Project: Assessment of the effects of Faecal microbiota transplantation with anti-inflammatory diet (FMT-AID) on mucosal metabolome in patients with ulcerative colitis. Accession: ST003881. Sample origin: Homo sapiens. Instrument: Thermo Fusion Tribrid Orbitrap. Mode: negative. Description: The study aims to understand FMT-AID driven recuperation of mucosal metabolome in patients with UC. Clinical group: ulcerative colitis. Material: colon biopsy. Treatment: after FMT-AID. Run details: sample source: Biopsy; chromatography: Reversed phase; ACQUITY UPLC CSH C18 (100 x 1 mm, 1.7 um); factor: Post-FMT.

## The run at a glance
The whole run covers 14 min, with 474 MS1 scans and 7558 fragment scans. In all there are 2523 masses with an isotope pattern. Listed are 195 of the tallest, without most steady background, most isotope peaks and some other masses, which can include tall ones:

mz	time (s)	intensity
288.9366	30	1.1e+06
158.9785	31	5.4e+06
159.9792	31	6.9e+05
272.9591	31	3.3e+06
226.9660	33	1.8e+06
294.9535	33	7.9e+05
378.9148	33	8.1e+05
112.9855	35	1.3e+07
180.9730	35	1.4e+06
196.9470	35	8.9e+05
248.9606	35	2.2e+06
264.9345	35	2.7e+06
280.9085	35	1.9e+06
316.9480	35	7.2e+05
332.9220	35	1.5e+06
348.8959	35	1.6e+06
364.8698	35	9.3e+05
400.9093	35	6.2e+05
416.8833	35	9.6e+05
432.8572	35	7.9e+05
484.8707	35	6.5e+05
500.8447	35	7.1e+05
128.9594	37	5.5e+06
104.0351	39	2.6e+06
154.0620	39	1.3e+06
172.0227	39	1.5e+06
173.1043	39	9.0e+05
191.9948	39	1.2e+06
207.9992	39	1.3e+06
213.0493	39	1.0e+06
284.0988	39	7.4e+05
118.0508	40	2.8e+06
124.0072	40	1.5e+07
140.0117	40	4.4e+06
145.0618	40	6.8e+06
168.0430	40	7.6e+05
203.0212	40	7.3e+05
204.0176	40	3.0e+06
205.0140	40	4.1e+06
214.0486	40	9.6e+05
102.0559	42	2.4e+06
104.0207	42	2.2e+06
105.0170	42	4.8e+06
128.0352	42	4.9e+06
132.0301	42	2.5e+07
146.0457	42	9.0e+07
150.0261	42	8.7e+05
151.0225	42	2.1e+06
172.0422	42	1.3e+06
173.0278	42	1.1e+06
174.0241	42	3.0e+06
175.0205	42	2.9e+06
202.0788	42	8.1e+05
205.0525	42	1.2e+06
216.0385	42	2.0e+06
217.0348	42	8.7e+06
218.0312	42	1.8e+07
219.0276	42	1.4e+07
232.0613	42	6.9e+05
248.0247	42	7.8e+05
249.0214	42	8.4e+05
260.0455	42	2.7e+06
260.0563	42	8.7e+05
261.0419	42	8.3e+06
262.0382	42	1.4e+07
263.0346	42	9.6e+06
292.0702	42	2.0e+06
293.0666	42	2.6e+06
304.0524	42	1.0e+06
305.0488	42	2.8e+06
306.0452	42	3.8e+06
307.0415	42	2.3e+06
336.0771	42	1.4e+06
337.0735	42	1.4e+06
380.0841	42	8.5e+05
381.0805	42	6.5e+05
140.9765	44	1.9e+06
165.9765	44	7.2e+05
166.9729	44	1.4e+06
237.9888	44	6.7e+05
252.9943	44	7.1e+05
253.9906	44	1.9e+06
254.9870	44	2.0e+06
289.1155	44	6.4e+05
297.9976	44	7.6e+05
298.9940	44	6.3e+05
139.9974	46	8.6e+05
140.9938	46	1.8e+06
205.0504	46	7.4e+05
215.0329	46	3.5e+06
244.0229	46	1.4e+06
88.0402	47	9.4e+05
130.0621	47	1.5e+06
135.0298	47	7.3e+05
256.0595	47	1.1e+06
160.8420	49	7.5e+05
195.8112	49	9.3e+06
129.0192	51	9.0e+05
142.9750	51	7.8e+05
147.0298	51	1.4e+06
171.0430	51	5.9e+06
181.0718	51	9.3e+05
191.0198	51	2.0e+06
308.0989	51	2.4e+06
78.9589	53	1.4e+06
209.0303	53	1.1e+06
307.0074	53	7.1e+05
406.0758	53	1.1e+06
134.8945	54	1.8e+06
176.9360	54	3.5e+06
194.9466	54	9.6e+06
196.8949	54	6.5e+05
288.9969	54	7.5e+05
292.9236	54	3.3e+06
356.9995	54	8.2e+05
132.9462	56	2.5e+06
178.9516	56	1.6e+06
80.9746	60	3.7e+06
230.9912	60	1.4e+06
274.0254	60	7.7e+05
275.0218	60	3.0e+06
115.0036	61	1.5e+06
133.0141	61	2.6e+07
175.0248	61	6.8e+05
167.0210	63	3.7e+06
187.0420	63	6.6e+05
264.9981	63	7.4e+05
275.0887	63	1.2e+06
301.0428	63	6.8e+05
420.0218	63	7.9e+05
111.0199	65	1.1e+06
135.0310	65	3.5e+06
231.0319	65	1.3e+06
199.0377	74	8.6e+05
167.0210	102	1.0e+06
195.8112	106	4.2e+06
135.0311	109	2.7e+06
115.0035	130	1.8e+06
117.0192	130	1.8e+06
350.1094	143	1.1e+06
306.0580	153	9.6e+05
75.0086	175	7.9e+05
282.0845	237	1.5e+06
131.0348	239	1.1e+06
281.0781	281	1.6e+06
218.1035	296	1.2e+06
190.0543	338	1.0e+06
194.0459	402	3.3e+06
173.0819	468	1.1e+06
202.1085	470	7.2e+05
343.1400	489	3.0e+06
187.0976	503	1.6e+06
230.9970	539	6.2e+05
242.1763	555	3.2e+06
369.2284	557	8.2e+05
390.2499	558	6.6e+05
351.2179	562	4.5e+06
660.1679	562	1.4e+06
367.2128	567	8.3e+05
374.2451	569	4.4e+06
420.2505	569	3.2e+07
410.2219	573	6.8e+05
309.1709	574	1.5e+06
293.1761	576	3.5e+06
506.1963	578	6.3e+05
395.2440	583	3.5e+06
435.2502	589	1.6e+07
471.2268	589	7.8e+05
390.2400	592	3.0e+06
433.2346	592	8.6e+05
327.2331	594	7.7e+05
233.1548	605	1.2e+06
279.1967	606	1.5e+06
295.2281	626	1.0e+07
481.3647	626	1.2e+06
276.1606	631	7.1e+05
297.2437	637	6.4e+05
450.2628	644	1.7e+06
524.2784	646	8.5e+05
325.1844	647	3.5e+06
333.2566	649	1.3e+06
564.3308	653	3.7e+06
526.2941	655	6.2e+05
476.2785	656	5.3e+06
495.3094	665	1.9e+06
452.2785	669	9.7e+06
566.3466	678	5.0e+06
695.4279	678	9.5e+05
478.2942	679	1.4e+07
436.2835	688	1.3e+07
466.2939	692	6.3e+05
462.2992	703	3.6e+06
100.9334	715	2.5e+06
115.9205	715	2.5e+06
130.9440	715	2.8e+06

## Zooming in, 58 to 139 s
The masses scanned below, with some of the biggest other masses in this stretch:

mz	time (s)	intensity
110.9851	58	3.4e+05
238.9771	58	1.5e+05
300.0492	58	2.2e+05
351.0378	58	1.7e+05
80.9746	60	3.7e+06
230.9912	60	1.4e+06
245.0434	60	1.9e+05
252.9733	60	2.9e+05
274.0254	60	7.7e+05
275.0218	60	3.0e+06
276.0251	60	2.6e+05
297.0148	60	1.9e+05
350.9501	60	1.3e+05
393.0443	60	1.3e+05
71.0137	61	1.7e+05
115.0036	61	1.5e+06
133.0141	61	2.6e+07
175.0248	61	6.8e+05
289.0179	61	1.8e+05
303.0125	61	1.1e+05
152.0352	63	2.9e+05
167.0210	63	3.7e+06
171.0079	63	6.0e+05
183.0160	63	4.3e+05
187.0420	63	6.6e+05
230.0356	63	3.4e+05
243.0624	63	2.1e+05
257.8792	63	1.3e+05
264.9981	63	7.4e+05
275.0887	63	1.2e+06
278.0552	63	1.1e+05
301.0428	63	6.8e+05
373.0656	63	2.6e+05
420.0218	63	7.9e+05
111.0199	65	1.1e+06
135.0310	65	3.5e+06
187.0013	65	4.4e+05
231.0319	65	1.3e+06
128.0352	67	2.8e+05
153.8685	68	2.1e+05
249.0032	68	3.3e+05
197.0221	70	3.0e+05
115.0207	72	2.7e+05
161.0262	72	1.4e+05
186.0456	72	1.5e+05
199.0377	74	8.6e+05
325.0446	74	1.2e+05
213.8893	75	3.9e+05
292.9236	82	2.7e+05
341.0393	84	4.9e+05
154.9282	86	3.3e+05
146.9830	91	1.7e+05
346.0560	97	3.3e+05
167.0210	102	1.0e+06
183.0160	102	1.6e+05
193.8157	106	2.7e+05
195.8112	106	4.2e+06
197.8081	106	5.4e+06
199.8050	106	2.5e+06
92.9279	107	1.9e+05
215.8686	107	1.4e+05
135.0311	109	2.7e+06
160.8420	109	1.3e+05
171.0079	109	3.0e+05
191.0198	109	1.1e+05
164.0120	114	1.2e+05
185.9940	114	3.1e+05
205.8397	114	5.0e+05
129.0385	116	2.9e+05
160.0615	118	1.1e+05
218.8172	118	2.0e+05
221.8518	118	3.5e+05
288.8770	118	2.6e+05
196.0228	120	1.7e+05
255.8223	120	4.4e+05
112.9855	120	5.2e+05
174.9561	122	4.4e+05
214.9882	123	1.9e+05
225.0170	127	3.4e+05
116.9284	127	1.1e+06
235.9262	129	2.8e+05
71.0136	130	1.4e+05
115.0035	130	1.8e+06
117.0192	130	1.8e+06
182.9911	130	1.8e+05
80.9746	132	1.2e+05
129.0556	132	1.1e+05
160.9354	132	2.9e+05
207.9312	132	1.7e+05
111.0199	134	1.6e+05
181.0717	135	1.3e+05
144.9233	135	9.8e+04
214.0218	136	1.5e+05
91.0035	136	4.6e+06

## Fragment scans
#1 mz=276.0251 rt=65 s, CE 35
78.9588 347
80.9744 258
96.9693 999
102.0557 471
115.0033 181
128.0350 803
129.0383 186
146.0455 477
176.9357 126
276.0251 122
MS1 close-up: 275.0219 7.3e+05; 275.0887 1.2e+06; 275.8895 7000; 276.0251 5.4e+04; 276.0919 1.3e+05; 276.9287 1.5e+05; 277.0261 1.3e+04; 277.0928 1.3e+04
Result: No annotation. The spectrum may be mixed.

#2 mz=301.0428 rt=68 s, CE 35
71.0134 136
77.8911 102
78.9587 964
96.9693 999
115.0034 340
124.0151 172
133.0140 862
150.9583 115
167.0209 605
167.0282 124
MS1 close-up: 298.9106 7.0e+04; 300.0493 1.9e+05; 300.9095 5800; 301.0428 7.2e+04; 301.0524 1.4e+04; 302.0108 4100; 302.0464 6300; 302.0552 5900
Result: Ion formula probably C8H14NO9S-. The selected precursor is its M+1 isotope peak.

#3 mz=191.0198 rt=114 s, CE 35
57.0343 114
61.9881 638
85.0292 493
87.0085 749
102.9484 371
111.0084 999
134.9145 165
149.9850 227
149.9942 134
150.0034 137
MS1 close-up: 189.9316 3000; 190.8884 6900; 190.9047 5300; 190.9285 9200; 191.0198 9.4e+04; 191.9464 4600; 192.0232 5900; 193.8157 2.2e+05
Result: Composition C6H7O7-; not identified further. A better scan would help confirm this. Estimated probability 0.97.

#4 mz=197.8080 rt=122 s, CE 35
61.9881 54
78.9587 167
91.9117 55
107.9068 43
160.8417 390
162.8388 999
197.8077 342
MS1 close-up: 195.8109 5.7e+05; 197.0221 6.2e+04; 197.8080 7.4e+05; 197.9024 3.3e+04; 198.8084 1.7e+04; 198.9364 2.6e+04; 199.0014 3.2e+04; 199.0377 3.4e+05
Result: Likely inorganic or metal-containing ion. A better scan would help confirm this. Estimated probability 0.77.

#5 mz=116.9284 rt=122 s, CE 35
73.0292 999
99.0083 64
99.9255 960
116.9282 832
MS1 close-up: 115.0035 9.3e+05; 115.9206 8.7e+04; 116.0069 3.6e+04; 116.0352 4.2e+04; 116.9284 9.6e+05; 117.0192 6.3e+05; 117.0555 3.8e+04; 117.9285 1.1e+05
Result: Likely inorganic or metal-containing ion. A better scan would help confirm this. Estimated probability 0.78.

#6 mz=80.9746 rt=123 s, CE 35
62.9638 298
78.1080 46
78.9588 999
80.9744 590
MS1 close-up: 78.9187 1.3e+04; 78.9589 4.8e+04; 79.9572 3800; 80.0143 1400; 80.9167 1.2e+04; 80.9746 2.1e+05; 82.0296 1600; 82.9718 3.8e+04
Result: Mass differences fit H2O to 62.9638. Composition H2O3P-; not identified further. Possibly formed in the source.

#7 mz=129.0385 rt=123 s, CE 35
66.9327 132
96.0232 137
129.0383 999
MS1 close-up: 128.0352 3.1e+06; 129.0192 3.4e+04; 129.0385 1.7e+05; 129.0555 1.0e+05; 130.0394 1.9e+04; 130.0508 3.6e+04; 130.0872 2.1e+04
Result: Ion formula probably C5H6NO3-. The selected precursor is its M+1 isotope peak.

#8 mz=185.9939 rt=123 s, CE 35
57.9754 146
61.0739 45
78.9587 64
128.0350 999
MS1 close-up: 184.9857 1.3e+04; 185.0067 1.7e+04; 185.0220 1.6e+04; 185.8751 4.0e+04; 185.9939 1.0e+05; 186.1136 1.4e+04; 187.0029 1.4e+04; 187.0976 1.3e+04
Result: C5H6ClNNaO3-; most likely C5H8ClNO3 as [M+Na-2H]-. No structure assigned. Another ion of the same compound would help confirm this. Estimated probability 0.74.

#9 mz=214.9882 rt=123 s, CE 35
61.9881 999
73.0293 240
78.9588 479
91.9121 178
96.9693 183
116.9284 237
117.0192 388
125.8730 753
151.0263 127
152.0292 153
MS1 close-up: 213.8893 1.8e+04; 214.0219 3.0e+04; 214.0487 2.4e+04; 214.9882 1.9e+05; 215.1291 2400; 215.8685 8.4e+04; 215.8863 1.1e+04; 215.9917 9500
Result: Likely inorganic or metal-containing ion. A better scan would help confirm this. Estimated probability 0.78.

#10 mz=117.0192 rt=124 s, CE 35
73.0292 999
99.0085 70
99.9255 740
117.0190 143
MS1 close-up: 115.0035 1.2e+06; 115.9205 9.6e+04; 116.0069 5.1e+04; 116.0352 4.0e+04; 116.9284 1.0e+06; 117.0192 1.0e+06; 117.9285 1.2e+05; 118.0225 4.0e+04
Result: Mass differences fit CO2 to 73.0292. Fragments: 99.0085 C4H3O3-, 73.0292 C3H5O2-. [M-H]- of C4H6O4, probably Succinic acid, O=C(O)CCC(=O)O. Estimated probability 0.75. The spectrum may be mixed.
Candidates for C4H6O4 [M-H]-, with the chance of each:
  Succinic acid, O=C(O)CCC(=O)O 75%
  something else 25%

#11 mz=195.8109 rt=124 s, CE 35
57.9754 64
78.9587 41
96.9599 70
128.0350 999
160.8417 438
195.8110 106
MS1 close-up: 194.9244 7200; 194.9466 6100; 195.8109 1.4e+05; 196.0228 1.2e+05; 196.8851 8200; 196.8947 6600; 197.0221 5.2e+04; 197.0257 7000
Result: Likely inorganic or metal-containing ion. Estimated probability 0.80. The spectrum may be mixed.

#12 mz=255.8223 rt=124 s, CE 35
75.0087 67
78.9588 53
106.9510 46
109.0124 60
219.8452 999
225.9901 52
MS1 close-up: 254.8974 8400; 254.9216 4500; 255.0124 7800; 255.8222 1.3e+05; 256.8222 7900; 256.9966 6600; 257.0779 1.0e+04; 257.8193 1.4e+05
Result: Likely inorganic or metal-containing ion. Estimated probability 0.65.

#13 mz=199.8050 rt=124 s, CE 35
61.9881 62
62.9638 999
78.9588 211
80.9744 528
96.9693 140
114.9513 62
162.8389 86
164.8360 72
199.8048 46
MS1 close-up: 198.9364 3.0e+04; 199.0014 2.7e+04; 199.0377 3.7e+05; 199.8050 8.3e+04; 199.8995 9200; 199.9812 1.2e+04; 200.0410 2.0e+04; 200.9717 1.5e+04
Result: Likely inorganic or metal-containing ion. Estimated probability 0.80.

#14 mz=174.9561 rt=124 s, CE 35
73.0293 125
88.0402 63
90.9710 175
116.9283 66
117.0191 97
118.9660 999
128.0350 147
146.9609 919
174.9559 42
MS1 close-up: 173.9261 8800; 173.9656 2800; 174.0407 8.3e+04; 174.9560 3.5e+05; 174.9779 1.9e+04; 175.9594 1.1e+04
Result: Likely calcium adduct ion: CaC3H3O6-. Estimated probability 0.89.

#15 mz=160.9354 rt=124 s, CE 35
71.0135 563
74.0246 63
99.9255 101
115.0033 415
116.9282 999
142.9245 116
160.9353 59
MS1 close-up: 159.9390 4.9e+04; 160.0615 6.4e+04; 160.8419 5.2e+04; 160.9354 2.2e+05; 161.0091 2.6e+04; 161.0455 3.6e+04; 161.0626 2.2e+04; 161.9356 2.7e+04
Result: Likely iron adduct ion: FeCH3N3OS-. Estimated probability 0.95.

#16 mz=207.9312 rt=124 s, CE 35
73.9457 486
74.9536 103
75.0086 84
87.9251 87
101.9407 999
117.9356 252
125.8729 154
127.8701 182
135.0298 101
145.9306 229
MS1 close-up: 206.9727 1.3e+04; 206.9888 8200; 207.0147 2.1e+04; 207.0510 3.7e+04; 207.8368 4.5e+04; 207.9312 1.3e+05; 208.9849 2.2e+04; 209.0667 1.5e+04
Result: Likely inorganic or metal-containing ion. Estimated probability 0.80.

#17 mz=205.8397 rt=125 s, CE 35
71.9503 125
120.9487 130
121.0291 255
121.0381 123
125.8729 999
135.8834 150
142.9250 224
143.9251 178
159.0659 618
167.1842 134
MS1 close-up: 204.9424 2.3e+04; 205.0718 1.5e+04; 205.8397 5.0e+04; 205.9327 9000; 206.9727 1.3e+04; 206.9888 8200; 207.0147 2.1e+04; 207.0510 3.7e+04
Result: Likely inorganic or metal-containing ion. A better scan would help confirm this. Estimated probability 0.78.

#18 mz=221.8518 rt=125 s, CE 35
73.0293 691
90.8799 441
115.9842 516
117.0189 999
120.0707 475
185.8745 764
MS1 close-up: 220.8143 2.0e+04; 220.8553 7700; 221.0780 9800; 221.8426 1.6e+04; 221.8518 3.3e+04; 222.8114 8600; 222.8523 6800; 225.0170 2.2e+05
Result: Likely inorganic or metal-containing ion. A better scan would help confirm this. Estimated probability 0.78.

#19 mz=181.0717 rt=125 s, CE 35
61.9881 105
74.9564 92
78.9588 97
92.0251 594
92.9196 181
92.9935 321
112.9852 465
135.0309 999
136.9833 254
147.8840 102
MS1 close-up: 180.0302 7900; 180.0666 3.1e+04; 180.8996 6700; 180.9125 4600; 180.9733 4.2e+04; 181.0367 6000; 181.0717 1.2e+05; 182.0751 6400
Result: Ion formula probably C6H13O6-. A better scan would help confirm this. Much of the strong signal is not assigned to this ion.

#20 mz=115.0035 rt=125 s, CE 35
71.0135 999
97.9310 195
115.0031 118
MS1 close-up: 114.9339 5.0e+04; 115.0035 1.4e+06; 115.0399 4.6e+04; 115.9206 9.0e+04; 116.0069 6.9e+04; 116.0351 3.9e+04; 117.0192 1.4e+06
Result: Mass differences fit CO2 to 71.0135. C4H3O4-; most likely C4H4O4 as [M-H]-. No structure assigned. Estimated probability 0.77.
Candidates for C4H4O4 [M-H]-, with the chance of each:
  Fumaric acid, O=C(O)C=CC(=O)O 34%
  something else 66%

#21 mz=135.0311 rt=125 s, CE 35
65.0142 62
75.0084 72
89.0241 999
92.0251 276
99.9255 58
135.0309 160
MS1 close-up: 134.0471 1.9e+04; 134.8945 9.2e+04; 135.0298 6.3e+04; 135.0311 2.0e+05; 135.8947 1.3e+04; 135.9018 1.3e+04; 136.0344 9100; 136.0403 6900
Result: Mass differences fit HNCO to 92.0251. Peaks explained: 92.0251 C4H2N3-, 65.0142 C3HN2-. Composition C5H3N4O-; not identified further.

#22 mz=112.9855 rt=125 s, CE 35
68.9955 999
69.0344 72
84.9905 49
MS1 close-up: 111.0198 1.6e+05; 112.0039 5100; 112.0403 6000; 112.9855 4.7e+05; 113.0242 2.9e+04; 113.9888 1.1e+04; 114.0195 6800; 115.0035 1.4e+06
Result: Mass differences fit CO2 to 68.9955. Assigned ions: 84.9905 CF3O-, 68.9955 CF3-. [M-H]- of C2HF3O2, probably Trifluoroacetic acid, O=C(O)C(F)(F)F. Estimated probability 0.81.
Candidates for C2HF3O2 [M-H]-, with the chance of each:
  Trifluoroacetic acid, O=C(O)C(F)(F)F 81%
  something else 19%

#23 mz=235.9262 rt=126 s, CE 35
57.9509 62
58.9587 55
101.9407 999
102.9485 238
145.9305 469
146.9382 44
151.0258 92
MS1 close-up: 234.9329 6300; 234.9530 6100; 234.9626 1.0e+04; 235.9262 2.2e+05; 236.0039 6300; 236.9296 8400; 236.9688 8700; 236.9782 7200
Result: Likely inorganic or metal-containing ion. Estimated probability 0.80.

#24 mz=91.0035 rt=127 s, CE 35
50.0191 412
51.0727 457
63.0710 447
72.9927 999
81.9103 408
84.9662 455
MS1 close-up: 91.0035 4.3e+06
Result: Mass differences fit H2O to 72.9927. Ion formula probably C2H3O4-. A better scan would help confirm this. Much of the strong signal is not assigned to this ion.

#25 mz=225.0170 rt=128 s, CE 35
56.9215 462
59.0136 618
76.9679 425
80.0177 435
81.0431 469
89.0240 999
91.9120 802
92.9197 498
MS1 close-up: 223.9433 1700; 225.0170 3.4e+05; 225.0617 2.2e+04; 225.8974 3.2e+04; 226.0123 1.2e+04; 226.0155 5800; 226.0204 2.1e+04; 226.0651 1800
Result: Ion formula probably C6H10O7P-. A better scan would help confirm this. Much of the strong signal is not assigned to this ion.

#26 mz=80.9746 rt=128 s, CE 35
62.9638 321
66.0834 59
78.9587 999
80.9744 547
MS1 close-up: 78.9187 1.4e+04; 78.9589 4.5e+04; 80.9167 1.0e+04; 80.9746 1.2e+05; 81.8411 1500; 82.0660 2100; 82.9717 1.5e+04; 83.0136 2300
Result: Mass differences fit H2O to 62.9638. Composition H2O3P-; not identified further. Possibly formed in the source.

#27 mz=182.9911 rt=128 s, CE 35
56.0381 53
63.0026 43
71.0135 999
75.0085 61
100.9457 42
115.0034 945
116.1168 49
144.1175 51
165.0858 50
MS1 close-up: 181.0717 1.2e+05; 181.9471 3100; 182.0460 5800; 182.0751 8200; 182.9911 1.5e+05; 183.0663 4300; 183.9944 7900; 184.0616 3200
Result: Comes out with scan 20, and the two masses fit one molecule, C4H4O4, as [M-H]- there and [M-H+HCOONa]- here. That would make the ion C5H4NaO6-.

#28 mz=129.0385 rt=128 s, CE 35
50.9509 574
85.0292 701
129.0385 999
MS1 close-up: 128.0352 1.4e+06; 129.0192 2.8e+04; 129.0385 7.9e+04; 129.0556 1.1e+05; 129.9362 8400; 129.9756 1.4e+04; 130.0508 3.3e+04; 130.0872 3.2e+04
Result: Ion formula probably C5H6NO3-. The selected precursor is its M+1 isotope peak. Estimated probability 0.79. The spectrum may be mixed.

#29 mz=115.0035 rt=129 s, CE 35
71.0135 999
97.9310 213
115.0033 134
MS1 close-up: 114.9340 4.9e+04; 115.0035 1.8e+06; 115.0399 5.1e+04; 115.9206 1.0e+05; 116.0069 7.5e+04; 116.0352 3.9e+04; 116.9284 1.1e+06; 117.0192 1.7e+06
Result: Mass differences fit CO2 to 71.0135. C4H3O4-; most likely C4H4O4 as [M-H]-. No structure assigned. Estimated probability 0.77.
Candidates for C4H4O4 [M-H]-, with the chance of each:
  Fumaric acid, O=C(O)C=CC(=O)O 34%
  something else 66%

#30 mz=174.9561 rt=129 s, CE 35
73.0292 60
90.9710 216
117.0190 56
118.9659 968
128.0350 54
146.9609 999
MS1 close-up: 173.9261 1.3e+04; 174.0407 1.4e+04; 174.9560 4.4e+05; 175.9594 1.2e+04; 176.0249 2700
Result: Likely calcium adduct ion: CaC3H3O6-. Estimated probability 0.89.

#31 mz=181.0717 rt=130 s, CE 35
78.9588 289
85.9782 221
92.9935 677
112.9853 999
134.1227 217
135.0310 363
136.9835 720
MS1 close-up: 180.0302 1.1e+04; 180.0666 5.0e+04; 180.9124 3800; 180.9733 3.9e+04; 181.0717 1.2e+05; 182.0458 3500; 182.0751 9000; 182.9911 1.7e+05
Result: Ion formula probably C6H13O6-. Much of the strong signal is not assigned to this ion.

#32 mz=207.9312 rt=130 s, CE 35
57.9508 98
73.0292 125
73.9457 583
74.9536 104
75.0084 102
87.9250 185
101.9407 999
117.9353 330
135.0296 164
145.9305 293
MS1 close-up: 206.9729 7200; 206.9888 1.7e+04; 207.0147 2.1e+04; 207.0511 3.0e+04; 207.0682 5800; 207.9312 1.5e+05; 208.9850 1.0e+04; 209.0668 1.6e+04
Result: Likely inorganic or metal-containing ion. Estimated probability 0.80.

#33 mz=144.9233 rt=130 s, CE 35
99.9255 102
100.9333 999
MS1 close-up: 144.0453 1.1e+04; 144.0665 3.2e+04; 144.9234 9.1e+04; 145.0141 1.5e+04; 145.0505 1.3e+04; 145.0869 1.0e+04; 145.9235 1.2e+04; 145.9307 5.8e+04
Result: Likely inorganic or metal-containing ion. Estimated probability 0.80.

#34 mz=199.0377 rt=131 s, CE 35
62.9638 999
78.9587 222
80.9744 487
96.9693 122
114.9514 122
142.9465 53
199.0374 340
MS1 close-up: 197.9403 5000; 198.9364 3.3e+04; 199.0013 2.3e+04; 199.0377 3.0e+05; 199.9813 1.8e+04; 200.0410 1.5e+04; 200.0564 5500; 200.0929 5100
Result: C5H12O6P-; most likely C5H13O6P as [M-H]-. No structure assigned. A better scan would help confirm this. Estimated probability 0.88.
Candidates for C5H13O6P [M-H]-, with the chance of each:
  [(2R,3S)-2,3,4-trihydroxypentyl] dihydrogen phosphite, CC(O)C(O)C(O)COP(O)O 9%
  OCC(CO)(CO)COP(O)O 3%
  something else 88%

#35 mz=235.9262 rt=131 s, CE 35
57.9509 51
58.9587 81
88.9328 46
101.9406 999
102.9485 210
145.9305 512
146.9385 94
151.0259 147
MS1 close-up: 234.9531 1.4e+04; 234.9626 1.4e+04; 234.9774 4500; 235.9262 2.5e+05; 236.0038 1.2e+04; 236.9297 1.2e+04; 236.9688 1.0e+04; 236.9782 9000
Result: Likely inorganic or metal-containing ion. Estimated probability 0.80.

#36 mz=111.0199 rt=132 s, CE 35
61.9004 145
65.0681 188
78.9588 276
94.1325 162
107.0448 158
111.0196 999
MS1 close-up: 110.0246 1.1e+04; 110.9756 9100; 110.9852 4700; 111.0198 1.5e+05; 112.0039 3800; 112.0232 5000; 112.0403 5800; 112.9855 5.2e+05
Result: Ion formula probably C4H3N2O2-. A better scan would help confirm this.

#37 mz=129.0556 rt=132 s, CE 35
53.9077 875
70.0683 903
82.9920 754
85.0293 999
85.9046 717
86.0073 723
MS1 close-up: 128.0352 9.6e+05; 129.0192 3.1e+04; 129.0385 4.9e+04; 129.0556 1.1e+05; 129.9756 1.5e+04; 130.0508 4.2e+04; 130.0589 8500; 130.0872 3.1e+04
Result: Composition C6H9O3-; not identified further. A better scan would help confirm this. Much of the strong signal is not assigned to this ion.

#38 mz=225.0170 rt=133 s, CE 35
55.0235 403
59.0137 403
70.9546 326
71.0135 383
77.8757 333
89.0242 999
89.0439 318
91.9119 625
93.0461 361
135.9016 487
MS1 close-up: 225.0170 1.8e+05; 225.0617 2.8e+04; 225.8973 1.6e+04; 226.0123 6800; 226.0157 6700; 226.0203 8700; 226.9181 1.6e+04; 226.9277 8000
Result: Ion formula probably C6H10O7P-. A better scan would help confirm this. Much of the strong signal is not assigned to this ion.

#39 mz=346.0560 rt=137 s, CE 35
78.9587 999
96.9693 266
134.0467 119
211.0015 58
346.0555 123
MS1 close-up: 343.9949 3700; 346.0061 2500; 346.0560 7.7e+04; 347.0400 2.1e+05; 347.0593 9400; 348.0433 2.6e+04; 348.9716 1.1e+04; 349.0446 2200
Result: Assigned product ions: 96.9693 H2O4P-, 78.9587 O3P-. [M-H]- of C10H14N5O7P, probably adenosine 5'-monophosphate, Nc1ncnc2c1ncn2C1OC(COP(=O)(O)O)C(O)C1O. Estimated probability 0.85. Class: Purine nucleotides.
Candidates for C10H14N5O7P [M-H]-, with the chance of each:
  adenosine 5'-monophosphate, Nc1ncnc2c1ncn2C1OC(COP(=O)(O)O)C(O)C1O 85%
  something else 15%

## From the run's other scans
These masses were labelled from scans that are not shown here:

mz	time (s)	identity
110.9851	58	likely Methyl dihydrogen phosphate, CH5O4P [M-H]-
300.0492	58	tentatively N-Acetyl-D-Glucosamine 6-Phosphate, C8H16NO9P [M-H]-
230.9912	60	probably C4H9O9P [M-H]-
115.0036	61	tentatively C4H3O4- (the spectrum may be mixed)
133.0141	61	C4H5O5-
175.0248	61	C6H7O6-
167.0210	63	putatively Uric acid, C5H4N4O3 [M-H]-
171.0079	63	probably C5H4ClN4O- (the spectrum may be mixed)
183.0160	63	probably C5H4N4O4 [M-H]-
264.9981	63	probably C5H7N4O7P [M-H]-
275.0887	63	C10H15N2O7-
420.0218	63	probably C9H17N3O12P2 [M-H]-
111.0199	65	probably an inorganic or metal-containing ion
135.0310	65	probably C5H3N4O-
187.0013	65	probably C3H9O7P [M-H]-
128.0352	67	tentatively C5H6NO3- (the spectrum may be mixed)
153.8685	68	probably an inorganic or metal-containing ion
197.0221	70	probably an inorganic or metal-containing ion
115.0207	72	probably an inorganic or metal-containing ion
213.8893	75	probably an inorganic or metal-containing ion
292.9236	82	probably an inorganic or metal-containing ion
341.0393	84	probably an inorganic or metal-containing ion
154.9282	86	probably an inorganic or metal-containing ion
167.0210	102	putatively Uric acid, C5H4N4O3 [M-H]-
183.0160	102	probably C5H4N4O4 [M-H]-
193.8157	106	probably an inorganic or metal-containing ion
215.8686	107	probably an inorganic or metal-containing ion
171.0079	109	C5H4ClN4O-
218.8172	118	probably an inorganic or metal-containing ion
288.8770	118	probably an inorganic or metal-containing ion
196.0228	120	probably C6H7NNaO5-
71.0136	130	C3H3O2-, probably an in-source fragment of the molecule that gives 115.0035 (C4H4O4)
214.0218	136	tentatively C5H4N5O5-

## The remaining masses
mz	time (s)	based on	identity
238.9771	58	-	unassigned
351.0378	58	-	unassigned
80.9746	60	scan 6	probably H2O3P-
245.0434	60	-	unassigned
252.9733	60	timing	probably [M+Na-2H]- of the molecule that gives 230.9912 (C4H9O9P)
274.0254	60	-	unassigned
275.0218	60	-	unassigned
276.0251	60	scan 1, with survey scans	probably an isotope peak of 275.0218
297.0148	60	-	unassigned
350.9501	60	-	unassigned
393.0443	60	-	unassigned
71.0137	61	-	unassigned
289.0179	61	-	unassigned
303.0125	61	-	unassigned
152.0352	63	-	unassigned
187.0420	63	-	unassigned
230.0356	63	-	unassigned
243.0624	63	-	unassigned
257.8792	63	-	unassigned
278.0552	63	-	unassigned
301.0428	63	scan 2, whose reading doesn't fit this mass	unassigned
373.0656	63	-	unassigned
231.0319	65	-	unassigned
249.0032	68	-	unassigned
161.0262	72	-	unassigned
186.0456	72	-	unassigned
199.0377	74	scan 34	probably C5H13O6P [M-H]-
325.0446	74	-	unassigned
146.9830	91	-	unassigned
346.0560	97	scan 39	likely adenosine 5'-monophosphate, C10H14N5O7P [M-H]-
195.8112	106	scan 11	probably an inorganic or metal-containing ion
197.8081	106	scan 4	probably an inorganic or metal-containing ion
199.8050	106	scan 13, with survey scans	probably an isotope peak of 197.8081
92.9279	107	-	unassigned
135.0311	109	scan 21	probably C5H3N4O-
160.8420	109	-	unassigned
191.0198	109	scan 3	probably C6H7O7-
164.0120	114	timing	probably [M-H]- of the molecule that gives 185.9940 (C5H8ClNO3)
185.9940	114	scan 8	probably C5H8ClNO3 [M+Na-2H]-
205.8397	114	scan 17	probably an inorganic or metal-containing ion
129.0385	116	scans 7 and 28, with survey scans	probably an isotope peak of 128.0352
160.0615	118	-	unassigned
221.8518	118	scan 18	probably an inorganic or metal-containing ion
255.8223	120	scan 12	probably an inorganic or metal-containing ion
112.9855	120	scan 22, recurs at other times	likely Trifluoroacetic acid, C2HF3O2 [M-H]-, usually a lab contaminant (perhaps background, or a peak's tail)
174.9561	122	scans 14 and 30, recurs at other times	probably a calcium adduct ion (perhaps background, or a peak's tail)
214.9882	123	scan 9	probably an inorganic or metal-containing ion
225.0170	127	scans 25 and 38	tentatively C6H10O7P- (the spectrum may be mixed)
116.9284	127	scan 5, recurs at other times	probably an inorganic or metal-containing ion (perhaps background, or a peak's tail)
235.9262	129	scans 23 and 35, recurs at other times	probably an inorganic or metal-containing ion (perhaps background, or a peak's tail)
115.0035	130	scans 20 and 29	probably C4H4O4 [M-H]-
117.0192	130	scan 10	likely Succinic acid, C4H6O4 [M-H]- (the spectrum may be mixed)
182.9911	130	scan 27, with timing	probably [M-H+HCOONa]- of the molecule that gives 115.0035 (C4H4O4)
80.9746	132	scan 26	probably H2O3P-
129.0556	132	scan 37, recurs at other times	probably C6H9O3- (the spectrum may be mixed) (perhaps background, or a peak's tail)
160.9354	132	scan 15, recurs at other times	probably an iron adduct ion (perhaps background, or a peak's tail)
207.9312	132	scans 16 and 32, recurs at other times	probably an inorganic or metal-containing ion (perhaps background, or a peak's tail)
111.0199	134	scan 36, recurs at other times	tentatively C4H3N2O2- (perhaps background, or a peak's tail)
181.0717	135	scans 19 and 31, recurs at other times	tentatively C6H13O6- (the spectrum may be mixed) (perhaps background, or a peak's tail)
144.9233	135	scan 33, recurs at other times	probably an inorganic or metal-containing ion (perhaps background, or a peak's tail)
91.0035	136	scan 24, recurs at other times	tentatively C2H3O4- (the spectrum may be mixed) (perhaps background, or a peak's tail)

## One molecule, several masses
- At 60 s, 2 masses probably come from one molecule, C4H9O9P: 230.9912 [M-H]- and 252.9733 [M+Na-2H]-.
- At 114 s, 2 masses probably come from one molecule, C5H8ClNO3: 185.9940 [M+Na-2H]- and 164.0120 [M-H]-.
- At 130 s, 3 masses probably come from one molecule, C4H4O4: 115.0035 [M-H]-, 182.9911 [M-H+HCOONa]- and 71.0136 fragment.